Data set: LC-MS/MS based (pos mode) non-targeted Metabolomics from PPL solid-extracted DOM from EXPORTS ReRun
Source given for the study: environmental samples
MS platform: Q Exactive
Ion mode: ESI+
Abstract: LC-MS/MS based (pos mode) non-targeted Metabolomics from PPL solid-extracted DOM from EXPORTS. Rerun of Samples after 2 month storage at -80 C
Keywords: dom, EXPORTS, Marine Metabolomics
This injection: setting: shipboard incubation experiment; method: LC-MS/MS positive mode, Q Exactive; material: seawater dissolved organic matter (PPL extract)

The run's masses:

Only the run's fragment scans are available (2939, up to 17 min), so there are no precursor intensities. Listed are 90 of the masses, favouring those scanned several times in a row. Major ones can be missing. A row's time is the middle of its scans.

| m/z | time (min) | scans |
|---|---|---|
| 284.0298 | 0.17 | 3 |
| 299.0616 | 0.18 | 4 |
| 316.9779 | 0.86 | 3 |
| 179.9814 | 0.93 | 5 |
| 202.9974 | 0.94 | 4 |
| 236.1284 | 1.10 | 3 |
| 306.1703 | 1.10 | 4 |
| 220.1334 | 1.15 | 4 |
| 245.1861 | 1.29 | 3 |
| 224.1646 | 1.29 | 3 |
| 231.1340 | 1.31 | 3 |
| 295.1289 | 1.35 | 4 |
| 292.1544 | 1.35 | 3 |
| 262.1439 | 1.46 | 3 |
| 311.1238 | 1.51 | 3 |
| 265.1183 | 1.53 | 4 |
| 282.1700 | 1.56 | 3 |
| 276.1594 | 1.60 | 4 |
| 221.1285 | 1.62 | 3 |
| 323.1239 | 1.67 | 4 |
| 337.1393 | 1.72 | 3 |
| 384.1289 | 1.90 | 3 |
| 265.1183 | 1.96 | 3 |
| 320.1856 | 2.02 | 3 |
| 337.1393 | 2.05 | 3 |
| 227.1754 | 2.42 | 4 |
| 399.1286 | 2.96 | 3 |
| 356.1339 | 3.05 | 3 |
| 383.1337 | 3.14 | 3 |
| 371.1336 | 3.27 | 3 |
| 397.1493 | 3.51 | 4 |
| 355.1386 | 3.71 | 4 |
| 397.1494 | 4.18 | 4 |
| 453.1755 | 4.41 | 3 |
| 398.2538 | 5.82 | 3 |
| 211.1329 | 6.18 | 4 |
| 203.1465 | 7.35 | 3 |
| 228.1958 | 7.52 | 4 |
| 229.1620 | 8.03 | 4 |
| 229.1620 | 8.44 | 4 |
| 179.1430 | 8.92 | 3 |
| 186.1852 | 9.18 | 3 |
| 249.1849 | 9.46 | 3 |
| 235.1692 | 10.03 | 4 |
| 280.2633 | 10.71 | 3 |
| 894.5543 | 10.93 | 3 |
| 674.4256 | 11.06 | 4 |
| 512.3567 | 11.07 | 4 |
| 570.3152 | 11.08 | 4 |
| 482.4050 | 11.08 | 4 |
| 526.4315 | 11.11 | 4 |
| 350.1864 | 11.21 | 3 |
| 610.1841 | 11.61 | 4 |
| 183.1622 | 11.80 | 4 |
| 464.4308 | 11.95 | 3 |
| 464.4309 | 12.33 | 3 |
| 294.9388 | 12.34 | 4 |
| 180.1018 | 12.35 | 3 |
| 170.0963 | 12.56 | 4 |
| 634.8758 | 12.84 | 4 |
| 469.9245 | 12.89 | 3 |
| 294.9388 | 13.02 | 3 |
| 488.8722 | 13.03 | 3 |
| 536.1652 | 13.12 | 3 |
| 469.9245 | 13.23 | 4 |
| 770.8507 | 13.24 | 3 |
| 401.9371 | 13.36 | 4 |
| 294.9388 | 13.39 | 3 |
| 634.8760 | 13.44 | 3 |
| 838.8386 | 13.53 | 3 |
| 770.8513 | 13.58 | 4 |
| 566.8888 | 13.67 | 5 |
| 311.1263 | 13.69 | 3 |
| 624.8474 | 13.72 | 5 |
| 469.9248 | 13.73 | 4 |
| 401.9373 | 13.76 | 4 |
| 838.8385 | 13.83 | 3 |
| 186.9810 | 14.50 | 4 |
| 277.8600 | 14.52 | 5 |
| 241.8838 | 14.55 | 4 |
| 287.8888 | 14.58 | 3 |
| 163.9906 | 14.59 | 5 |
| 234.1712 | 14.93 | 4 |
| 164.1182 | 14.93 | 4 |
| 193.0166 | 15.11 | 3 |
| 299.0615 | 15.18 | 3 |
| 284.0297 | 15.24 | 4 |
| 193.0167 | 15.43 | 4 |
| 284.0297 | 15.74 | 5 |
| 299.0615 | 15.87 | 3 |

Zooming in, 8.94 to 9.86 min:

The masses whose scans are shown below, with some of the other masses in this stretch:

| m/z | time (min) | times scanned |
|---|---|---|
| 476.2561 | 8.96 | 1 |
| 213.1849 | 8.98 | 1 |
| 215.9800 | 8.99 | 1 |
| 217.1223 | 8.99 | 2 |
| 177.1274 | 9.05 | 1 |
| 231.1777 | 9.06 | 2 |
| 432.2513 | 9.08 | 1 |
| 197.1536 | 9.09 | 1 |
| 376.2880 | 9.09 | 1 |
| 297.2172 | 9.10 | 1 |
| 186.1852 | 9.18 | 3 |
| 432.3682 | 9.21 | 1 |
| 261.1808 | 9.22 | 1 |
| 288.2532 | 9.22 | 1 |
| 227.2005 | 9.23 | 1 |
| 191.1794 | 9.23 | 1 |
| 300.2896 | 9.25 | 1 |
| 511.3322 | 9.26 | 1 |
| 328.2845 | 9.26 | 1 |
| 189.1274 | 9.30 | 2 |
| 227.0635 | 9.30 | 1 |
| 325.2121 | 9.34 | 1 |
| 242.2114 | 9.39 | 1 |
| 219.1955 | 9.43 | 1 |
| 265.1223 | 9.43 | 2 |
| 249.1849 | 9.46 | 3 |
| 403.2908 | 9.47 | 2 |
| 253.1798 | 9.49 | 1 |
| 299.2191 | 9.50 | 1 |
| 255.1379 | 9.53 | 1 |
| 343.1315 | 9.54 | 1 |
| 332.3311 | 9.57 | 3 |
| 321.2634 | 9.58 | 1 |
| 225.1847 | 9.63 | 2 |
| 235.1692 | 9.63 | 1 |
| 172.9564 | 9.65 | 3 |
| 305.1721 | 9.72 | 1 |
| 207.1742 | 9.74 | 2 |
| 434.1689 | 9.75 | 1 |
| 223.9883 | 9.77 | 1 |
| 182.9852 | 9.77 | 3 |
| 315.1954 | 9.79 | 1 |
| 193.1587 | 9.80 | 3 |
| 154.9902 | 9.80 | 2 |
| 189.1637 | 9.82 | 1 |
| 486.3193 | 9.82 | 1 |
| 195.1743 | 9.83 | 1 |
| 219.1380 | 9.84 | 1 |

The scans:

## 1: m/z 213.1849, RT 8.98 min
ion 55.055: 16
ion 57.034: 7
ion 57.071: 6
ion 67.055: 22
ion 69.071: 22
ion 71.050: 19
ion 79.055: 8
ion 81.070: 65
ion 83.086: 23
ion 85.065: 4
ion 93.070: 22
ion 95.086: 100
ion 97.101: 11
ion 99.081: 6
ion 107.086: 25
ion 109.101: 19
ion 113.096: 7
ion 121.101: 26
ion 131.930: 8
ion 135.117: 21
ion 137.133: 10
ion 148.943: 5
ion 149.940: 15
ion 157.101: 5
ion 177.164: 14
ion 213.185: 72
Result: Ion C13H25O2+, likely [M+H]+ of C13H24O2; structure open. (p = 0.90).
Peaks: m/z 55.055 C4H7+; m/z 57.034 C3H5O+; m/z 57.071 C4H9+; m/z 67.055 C5H7+; m/z 69.071 C5H9+; m/z 71.050 C4H7O+; m/z 79.055 C6H7+; m/z 81.070 C6H9+; m/z 83.086 C6H11+; m/z 85.065 C5H9O+; m/z 93.070 C7H9+; m/z 95.086 C7H11+; m/z 97.101 C7H13+; m/z 99.081 C6H11O+; m/z 107.086 C8H11+; m/z 109.101 C8H13+; m/z 113.096 C7H13O+; m/z 135.117 C10H15+; m/z 137.133 C10H17+ (C3H8O2 lost); m/z 177.164 C13H21+ (2 H2O lost); m/z 213.185 C13H25O2+ (precursor)

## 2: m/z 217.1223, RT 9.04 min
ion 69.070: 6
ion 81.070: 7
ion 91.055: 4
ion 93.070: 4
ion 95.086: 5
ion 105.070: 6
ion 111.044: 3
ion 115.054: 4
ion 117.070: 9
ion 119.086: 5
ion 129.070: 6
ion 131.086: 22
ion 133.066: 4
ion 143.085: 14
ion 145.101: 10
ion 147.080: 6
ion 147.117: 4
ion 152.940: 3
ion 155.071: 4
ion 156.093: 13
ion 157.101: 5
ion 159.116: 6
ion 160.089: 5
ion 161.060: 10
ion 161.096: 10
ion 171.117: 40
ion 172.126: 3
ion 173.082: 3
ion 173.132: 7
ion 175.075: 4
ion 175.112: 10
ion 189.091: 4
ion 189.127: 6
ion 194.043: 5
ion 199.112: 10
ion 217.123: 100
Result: Composition C14H17O2+; not identified further. (p = 1.00).
Peaks: m/z 69.070 C5H9+; m/z 81.070 C6H9+; m/z 91.055 C7H7+; m/z 93.070 C7H9+; m/z 95.086 C7H11+; m/z 105.070 C8H9+; m/z 111.044 C6H7O2+; m/z 115.054 C9H7+; m/z 117.070 C9H9+; m/z 119.086 C9H11+ (C5H6O2 lost); m/z 129.070 C10H9+ (C4H8O2 lost); m/z 131.086 C10H11+ (C4H6O2 lost); m/z 133.066 C9H9O+ (C5H8O lost); m/z 143.085 C11H11+ (C3H6O2 lost); m/z 145.101 C11H13+ (C3H4O2 lost); m/z 147.080 C10H11O+ (C4H6O lost); m/z 147.117 C11H15+ (C3H2O2 lost); m/z 156.093 C12H12+•; m/z 157.101 C12H13+ (C2H4O2 lost); m/z 160.089 C11H12O+•; m/z 161.060 C10H9O2+ (C4H8 lost); m/z 161.096 C11H13O+ (C3H4O lost); m/z 171.117 C13H15+ (CH2O2 lost); m/z 173.132 C13H17+ (CO2 lost); m/z 175.075 C11H11O2+ (C3H6 lost); m/z 175.112 C12H15O+ (C2H2O lost); m/z 189.091 C12H13O2+ (C2H4 lost); m/z 189.127 C13H17O+ (CO lost); m/z 199.112 C14H15O+ (H2O lost); m/z 217.123 C14H17O2+ (precursor)

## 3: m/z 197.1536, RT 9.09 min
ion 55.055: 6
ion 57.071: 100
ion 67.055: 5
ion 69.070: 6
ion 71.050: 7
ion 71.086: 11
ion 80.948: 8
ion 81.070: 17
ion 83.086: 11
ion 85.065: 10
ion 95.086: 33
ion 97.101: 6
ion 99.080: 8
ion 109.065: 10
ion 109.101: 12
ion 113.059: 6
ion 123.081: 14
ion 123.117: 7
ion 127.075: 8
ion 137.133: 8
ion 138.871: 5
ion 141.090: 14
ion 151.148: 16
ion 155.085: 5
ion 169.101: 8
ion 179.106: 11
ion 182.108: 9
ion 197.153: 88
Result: Ion C12H21O2+, likely [M+H]+ of C12H20O2; structure open. (p = 0.94).
Peaks: m/z 55.055 C4H7+; m/z 57.071 C4H9+; m/z 67.055 C5H7+; m/z 69.070 C5H9+; m/z 71.050 C4H7O+; m/z 71.086 C5H11+; m/z 81.070 C6H9+; m/z 83.086 C6H11+; m/z 85.065 C5H9O+; m/z 95.086 C7H11+; m/z 97.101 C7H13+; m/z 99.080 C6H11O+ (C6H10O lost); m/z 109.065 C7H9O+ (C5H12O lost); m/z 109.101 C8H13+ (C4H8O2 lost); m/z 113.059 C6H9O2+ (C6H12 lost); m/z 123.081 C8H11O+ (C4H10O lost); m/z 123.117 C9H15+ (C3H6O2 lost); m/z 127.075 C7H11O2+ (C5H10 lost); m/z 137.133 C10H17+ (C2H4O2 lost); m/z 151.148 C11H19+ (CH2O2 lost); m/z 197.153 C12H21O2+ (precursor)

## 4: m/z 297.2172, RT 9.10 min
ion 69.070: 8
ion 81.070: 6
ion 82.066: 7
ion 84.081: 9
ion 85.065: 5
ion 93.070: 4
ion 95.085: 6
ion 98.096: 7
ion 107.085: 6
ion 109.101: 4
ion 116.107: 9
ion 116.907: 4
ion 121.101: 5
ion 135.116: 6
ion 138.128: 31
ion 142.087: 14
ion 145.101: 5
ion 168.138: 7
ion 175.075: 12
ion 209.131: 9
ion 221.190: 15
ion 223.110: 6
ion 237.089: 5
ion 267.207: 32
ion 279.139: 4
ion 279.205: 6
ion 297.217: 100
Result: Composition C16H29N2O3+; not identified further. (p = 0.95).
Peaks: m/z 69.070 C5H9+; m/z 81.070 C6H9+; m/z 82.066 C5H8N+; m/z 84.081 C5H10N+; m/z 85.065 C5H9O+; m/z 93.070 C7H9+; m/z 95.085 C7H11+; m/z 98.096 C6H12N+; m/z 107.085 C8H11+; m/z 109.101 C8H13+; m/z 116.107 C6H14NO+; m/z 121.101 C9H13+; m/z 135.116 C10H15+; m/z 138.128 C9H16N+; m/z 142.087 C7H12NO2+; m/z 145.101 C11H13+; m/z 168.138 C10H18NO+; m/z 221.190 C15H25O+ (CH4N2O2 lost); m/z 267.207 C15H27N2O2+ (CH2O lost); m/z 297.217 C16H29N2O3+ (precursor)

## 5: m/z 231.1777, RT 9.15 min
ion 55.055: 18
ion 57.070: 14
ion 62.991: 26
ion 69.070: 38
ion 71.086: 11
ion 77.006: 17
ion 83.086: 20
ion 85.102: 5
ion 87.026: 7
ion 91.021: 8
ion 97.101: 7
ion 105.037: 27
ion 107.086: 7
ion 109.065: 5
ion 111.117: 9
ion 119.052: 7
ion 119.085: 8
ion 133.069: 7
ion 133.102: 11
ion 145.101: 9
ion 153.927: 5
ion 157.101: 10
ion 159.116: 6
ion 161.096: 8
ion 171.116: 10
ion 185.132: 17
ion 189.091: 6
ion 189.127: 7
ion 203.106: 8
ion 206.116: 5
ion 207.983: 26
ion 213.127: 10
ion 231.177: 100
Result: Ion formula probably C13H27OS+. (p = 0.51).
Peaks: m/z 55.055 C4H7+; m/z 57.070 C4H9+; m/z 62.991 CH3OS+; m/z 69.070 C5H9+; m/z 71.086 C5H11+; m/z 77.006 C2H5OS+; m/z 83.086 C6H11+; m/z 85.102 C6H13+; m/z 87.026 C4H7S+; m/z 91.021 C3H7OS+; m/z 97.101 C7H13+; m/z 105.037 C4H9OS+; m/z 107.086 C8H11+; m/z 111.117 C8H15+; m/z 119.052 C5H11OS+; m/z 133.069 C6H13OS+ (C7H14 lost); m/z 231.177 C13H27OS+ (precursor)

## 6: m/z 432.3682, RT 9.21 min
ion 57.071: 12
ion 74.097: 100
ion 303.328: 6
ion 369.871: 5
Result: Composition C24H50NO5+; not identified further. (p = 0.93).
Peaks: m/z 57.071 C4H9+; m/z 74.097 C4H12N+

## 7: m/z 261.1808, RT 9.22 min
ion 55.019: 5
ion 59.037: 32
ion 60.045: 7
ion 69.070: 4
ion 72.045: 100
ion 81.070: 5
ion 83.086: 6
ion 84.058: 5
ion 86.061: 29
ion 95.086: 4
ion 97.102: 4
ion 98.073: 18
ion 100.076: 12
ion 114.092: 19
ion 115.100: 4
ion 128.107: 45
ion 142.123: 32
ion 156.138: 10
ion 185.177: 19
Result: Ion C12H25N2O4+, likely [M+H]+ of C12H24N2O4; structure open. (p = 0.90).
Peaks: m/z 55.019 C3H3O+; m/z 60.045 C2H6NO+; m/z 69.070 C5H9+; m/z 72.045 C3H6NO+; m/z 81.070 C6H9+; m/z 83.086 C6H11+; m/z 86.061 C4H8NO+; m/z 95.086 C7H11+; m/z 97.102 C7H13+; m/z 100.076 C5H10NO+; m/z 114.092 C6H12NO+; m/z 128.107 C7H14NO+; m/z 142.123 C8H16NO+; m/z 156.138 C9H18NO+

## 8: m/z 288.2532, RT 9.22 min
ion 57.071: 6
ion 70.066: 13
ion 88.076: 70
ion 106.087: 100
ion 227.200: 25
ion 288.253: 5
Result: [M+H]+, C16H33NO3, OCCN(CCO)C(=O)CCCCCCCCCCC, Lauryl diethanolamide [level 2] The spectrum does not place double bonds or branches. Belongs to Lipids and lipid-like molecules / Fatty Acyls.
Peaks: m/z 57.071 C4H9+; m/z 70.066 C4H8N+; m/z 88.076 C4H10NO+; m/z 106.087 C4H12NO2+; m/z 227.200 C14H27O2+ (C2H7NO lost); m/z 288.253 C16H34NO3+ (precursor)

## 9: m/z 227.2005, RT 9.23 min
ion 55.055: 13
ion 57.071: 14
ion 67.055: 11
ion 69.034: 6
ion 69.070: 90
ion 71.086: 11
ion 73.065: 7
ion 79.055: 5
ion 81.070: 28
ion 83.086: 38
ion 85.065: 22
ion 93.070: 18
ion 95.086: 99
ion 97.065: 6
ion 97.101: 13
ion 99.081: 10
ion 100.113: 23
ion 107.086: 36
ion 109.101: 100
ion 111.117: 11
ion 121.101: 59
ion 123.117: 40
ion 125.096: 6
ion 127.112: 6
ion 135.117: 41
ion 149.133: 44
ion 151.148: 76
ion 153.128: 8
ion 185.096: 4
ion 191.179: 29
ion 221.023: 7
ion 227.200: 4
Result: Ion C14H27O2+, likely [M+H]+ of C14H26O2; structure open. (p = 0.95).
Peaks: m/z 55.055 C4H7+; m/z 57.071 C4H9+; m/z 67.055 C5H7+; m/z 69.034 C4H5O+; m/z 69.070 C5H9+; m/z 71.086 C5H11+; m/z 73.065 C4H9O+; m/z 79.055 C6H7+; m/z 81.070 C6H9+; m/z 83.086 C6H11+; m/z 85.065 C5H9O+; m/z 93.070 C7H9+; m/z 95.086 C7H11+; m/z 97.065 C6H9O+; m/z 97.101 C7H13+; m/z 99.081 C6H11O+; m/z 107.086 C8H11+; m/z 109.101 C8H13+; m/z 111.117 C8H15+; m/z 121.101 C9H13+; m/z 123.117 C9H15+; m/z 125.096 C8H13O+; m/z 127.112 C8H15O+; m/z 149.133 C11H17+; m/z 151.148 C11H19+ (C3H8O2 lost); m/z 153.128 C10H17O+ (C4H10O lost); m/z 191.179 C14H23+ (2 H2O lost); m/z 227.200 C14H27O2+ (precursor)

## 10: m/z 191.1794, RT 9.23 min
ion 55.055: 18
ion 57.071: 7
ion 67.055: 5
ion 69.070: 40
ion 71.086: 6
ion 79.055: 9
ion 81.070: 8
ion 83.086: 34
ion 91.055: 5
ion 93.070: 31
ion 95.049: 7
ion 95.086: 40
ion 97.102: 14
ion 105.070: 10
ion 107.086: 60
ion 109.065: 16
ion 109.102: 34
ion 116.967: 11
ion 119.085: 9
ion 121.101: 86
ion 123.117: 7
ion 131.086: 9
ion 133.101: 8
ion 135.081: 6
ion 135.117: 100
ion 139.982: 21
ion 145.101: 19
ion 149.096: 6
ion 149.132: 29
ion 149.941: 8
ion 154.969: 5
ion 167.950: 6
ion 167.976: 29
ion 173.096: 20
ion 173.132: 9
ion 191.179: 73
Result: Comes out with scan 9, and the two masses fit one molecule, C14H26O2, as [M+H]+ there and [M+H-2H2O]+ here. So this ion is probably C14H23+.
Peaks: m/z 55.055 C4H7+; m/z 57.071 C4H9+; m/z 67.055 C5H7+; m/z 69.070 C5H9+; m/z 71.086 C5H11+; m/z 79.055 C6H7+; m/z 81.070 C6H9+; m/z 83.086 C6H11+; m/z 91.055 C7H7+; m/z 93.070 C7H9+ (C7H14 lost); m/z 95.086 C7H11+ (C7H12 lost); m/z 97.102 C7H13+ (C7H10 lost); m/z 105.070 C8H9+ (C6H14 lost); m/z 107.086 C8H11+ (C6H12 lost); m/z 109.102 C8H13+ (C6H10 lost); m/z 119.085 C9H11+ (C5H12 lost); m/z 121.101 C9H13+ (C5H10 lost); m/z 123.117 C9H15+ (C5H8 lost); m/z 133.101 C10H13+ (C4H10 lost); m/z 135.117 C10H15+ (C4H8 lost); m/z 149.132 C11H17+ (C3H6 lost); m/z 191.179 C14H23+ (precursor)

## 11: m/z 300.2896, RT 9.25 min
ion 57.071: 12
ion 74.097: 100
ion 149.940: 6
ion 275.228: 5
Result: Composition C18H38NO2+; not identified further. (p = 0.99).
Peaks: m/z 57.071 C4H9+; m/z 74.097 C4H12N+

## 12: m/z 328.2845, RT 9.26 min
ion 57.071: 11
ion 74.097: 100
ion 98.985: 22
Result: Composition C19H38NO3+; not identified further. (p = 0.99).
Peaks: m/z 57.071 C4H9+; m/z 74.097 C4H12N+

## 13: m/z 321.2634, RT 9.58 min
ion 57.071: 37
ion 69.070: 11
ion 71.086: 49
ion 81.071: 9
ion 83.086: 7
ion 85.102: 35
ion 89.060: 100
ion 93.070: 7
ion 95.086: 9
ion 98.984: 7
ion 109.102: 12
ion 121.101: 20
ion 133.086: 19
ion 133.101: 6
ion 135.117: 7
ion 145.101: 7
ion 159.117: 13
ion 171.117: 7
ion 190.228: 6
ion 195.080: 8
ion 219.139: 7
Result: Ion C17H37O5+, likely [M+H]+ of C17H36O5; structure open. (p = 0.99). Likely class: Organooxygen compounds.
Ranked candidates for C17H36O5 [M+H]+: 2-[2-[2-(2-nonoxyethoxy)ethoxy]ethoxy]ethanol, CCCCCCCCCOCCOCCOCCOCCO: 29%; none of these: 71%
Peaks: m/z 57.071 C4H9+; m/z 69.070 C5H9+; m/z 71.086 C5H11+; m/z 81.071 C6H9+; m/z 83.086 C6H11+; m/z 85.102 C6H13+; m/z 93.070 C7H9+; m/z 95.086 C7H11+; m/z 109.102 C8H13+; m/z 121.101 C9H13+; m/z 133.101 C10H13+; m/z 135.117 C10H15+; m/z 145.101 C11H13+; m/z 159.117 C12H15+

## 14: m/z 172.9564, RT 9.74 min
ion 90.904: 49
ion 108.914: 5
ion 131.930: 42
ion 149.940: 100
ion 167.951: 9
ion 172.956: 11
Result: Reads as inorganic or metal-containing ion. (p = 0.80)

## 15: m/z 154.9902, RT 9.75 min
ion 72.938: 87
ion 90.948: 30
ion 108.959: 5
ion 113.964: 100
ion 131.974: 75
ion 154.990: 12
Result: Reads as inorganic or metal-containing ion. (p = 0.80)

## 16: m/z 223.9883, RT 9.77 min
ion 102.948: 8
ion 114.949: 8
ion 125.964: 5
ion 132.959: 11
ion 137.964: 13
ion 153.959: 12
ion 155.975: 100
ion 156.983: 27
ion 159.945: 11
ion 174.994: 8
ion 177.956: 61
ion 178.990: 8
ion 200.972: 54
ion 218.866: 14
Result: Reads as inorganic or metal-containing ion. (p = 0.80)

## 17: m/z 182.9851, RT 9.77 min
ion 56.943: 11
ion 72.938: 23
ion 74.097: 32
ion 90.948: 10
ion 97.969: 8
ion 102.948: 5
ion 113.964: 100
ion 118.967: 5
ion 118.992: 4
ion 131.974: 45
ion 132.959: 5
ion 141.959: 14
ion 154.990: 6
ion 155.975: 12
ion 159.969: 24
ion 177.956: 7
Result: Reads as inorganic or metal-containing ion. (p = 0.80)

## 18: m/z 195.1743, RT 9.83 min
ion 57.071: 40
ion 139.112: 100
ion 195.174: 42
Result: Ion C13H23O+, likely [M+H]+ of C13H22O; structure open. (p = 0.90).
Peaks: m/z 57.071 C4H9+; m/z 139.112 C9H15O+ (C4H8 lost); m/z 195.174 C13H23O+ (precursor)

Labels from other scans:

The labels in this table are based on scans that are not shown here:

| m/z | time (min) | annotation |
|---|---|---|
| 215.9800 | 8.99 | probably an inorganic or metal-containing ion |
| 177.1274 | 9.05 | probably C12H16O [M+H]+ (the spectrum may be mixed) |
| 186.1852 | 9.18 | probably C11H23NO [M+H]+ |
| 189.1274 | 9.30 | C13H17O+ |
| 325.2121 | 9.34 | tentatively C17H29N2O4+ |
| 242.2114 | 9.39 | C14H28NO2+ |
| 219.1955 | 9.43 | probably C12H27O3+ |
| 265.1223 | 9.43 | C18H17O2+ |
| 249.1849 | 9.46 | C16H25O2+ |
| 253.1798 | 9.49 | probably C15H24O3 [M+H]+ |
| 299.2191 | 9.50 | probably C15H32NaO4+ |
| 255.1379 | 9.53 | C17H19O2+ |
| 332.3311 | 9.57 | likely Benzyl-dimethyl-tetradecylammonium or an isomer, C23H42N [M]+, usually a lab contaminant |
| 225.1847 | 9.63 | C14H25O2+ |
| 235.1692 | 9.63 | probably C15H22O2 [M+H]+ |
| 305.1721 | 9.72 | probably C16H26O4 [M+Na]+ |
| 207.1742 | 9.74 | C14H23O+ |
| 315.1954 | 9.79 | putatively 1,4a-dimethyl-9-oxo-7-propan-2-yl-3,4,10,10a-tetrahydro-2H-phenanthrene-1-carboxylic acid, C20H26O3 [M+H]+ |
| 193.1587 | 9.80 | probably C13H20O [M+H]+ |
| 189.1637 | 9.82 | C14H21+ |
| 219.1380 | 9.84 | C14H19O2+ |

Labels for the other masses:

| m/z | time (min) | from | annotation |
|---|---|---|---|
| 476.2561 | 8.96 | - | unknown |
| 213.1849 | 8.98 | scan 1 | probably C13H24O2 [M+H]+ |
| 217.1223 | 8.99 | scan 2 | C14H17O2+ |
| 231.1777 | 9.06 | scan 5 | tentatively C13H27OS+ |
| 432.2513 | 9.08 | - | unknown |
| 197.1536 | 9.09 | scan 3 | probably C12H20O2 [M+H]+ |
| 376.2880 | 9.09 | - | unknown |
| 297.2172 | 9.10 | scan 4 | C16H29N2O3+ |
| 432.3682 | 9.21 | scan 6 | C24H50NO5+ |
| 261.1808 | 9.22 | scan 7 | probably C12H24N2O4 [M+H]+ |
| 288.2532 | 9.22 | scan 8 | putatively Lauryl diethanolamide or an isomer, C16H33NO3 [M+H]+, usually a lab contaminant |
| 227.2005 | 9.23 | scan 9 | probably C14H26O2 [M+H]+ |
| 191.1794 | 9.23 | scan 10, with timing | probably [M+H-2H2O]+ of the molecule that gives 227.2005 (C14H26O2) |
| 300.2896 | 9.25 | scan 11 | C18H38NO2+ |
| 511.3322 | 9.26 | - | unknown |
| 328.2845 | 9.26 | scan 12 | C19H38NO3+ |
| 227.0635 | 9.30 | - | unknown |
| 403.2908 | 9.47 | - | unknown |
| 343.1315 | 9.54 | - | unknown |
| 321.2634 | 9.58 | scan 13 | probably C17H36O5 [M+H]+ |
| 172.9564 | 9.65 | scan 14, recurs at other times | probably an inorganic or metal-containing ion (perhaps background, or a peak's tail) |
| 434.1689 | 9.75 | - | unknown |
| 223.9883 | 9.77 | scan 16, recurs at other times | probably an inorganic or metal-containing ion (perhaps background, or a peak's tail) |
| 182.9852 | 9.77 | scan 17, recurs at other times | probably an inorganic or metal-containing ion (perhaps background, or a peak's tail) |
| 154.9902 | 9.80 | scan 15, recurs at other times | probably an inorganic or metal-containing ion (perhaps background, or a peak's tail) |
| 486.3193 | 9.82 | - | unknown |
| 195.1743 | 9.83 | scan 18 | probably C13H22O [M+H]+ |

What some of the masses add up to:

- At 9.23 min, 2 masses probably come from one molecule, C14H26O2: 227.2005 [M+H]+ and 191.1794 [M+H-2H2O]+.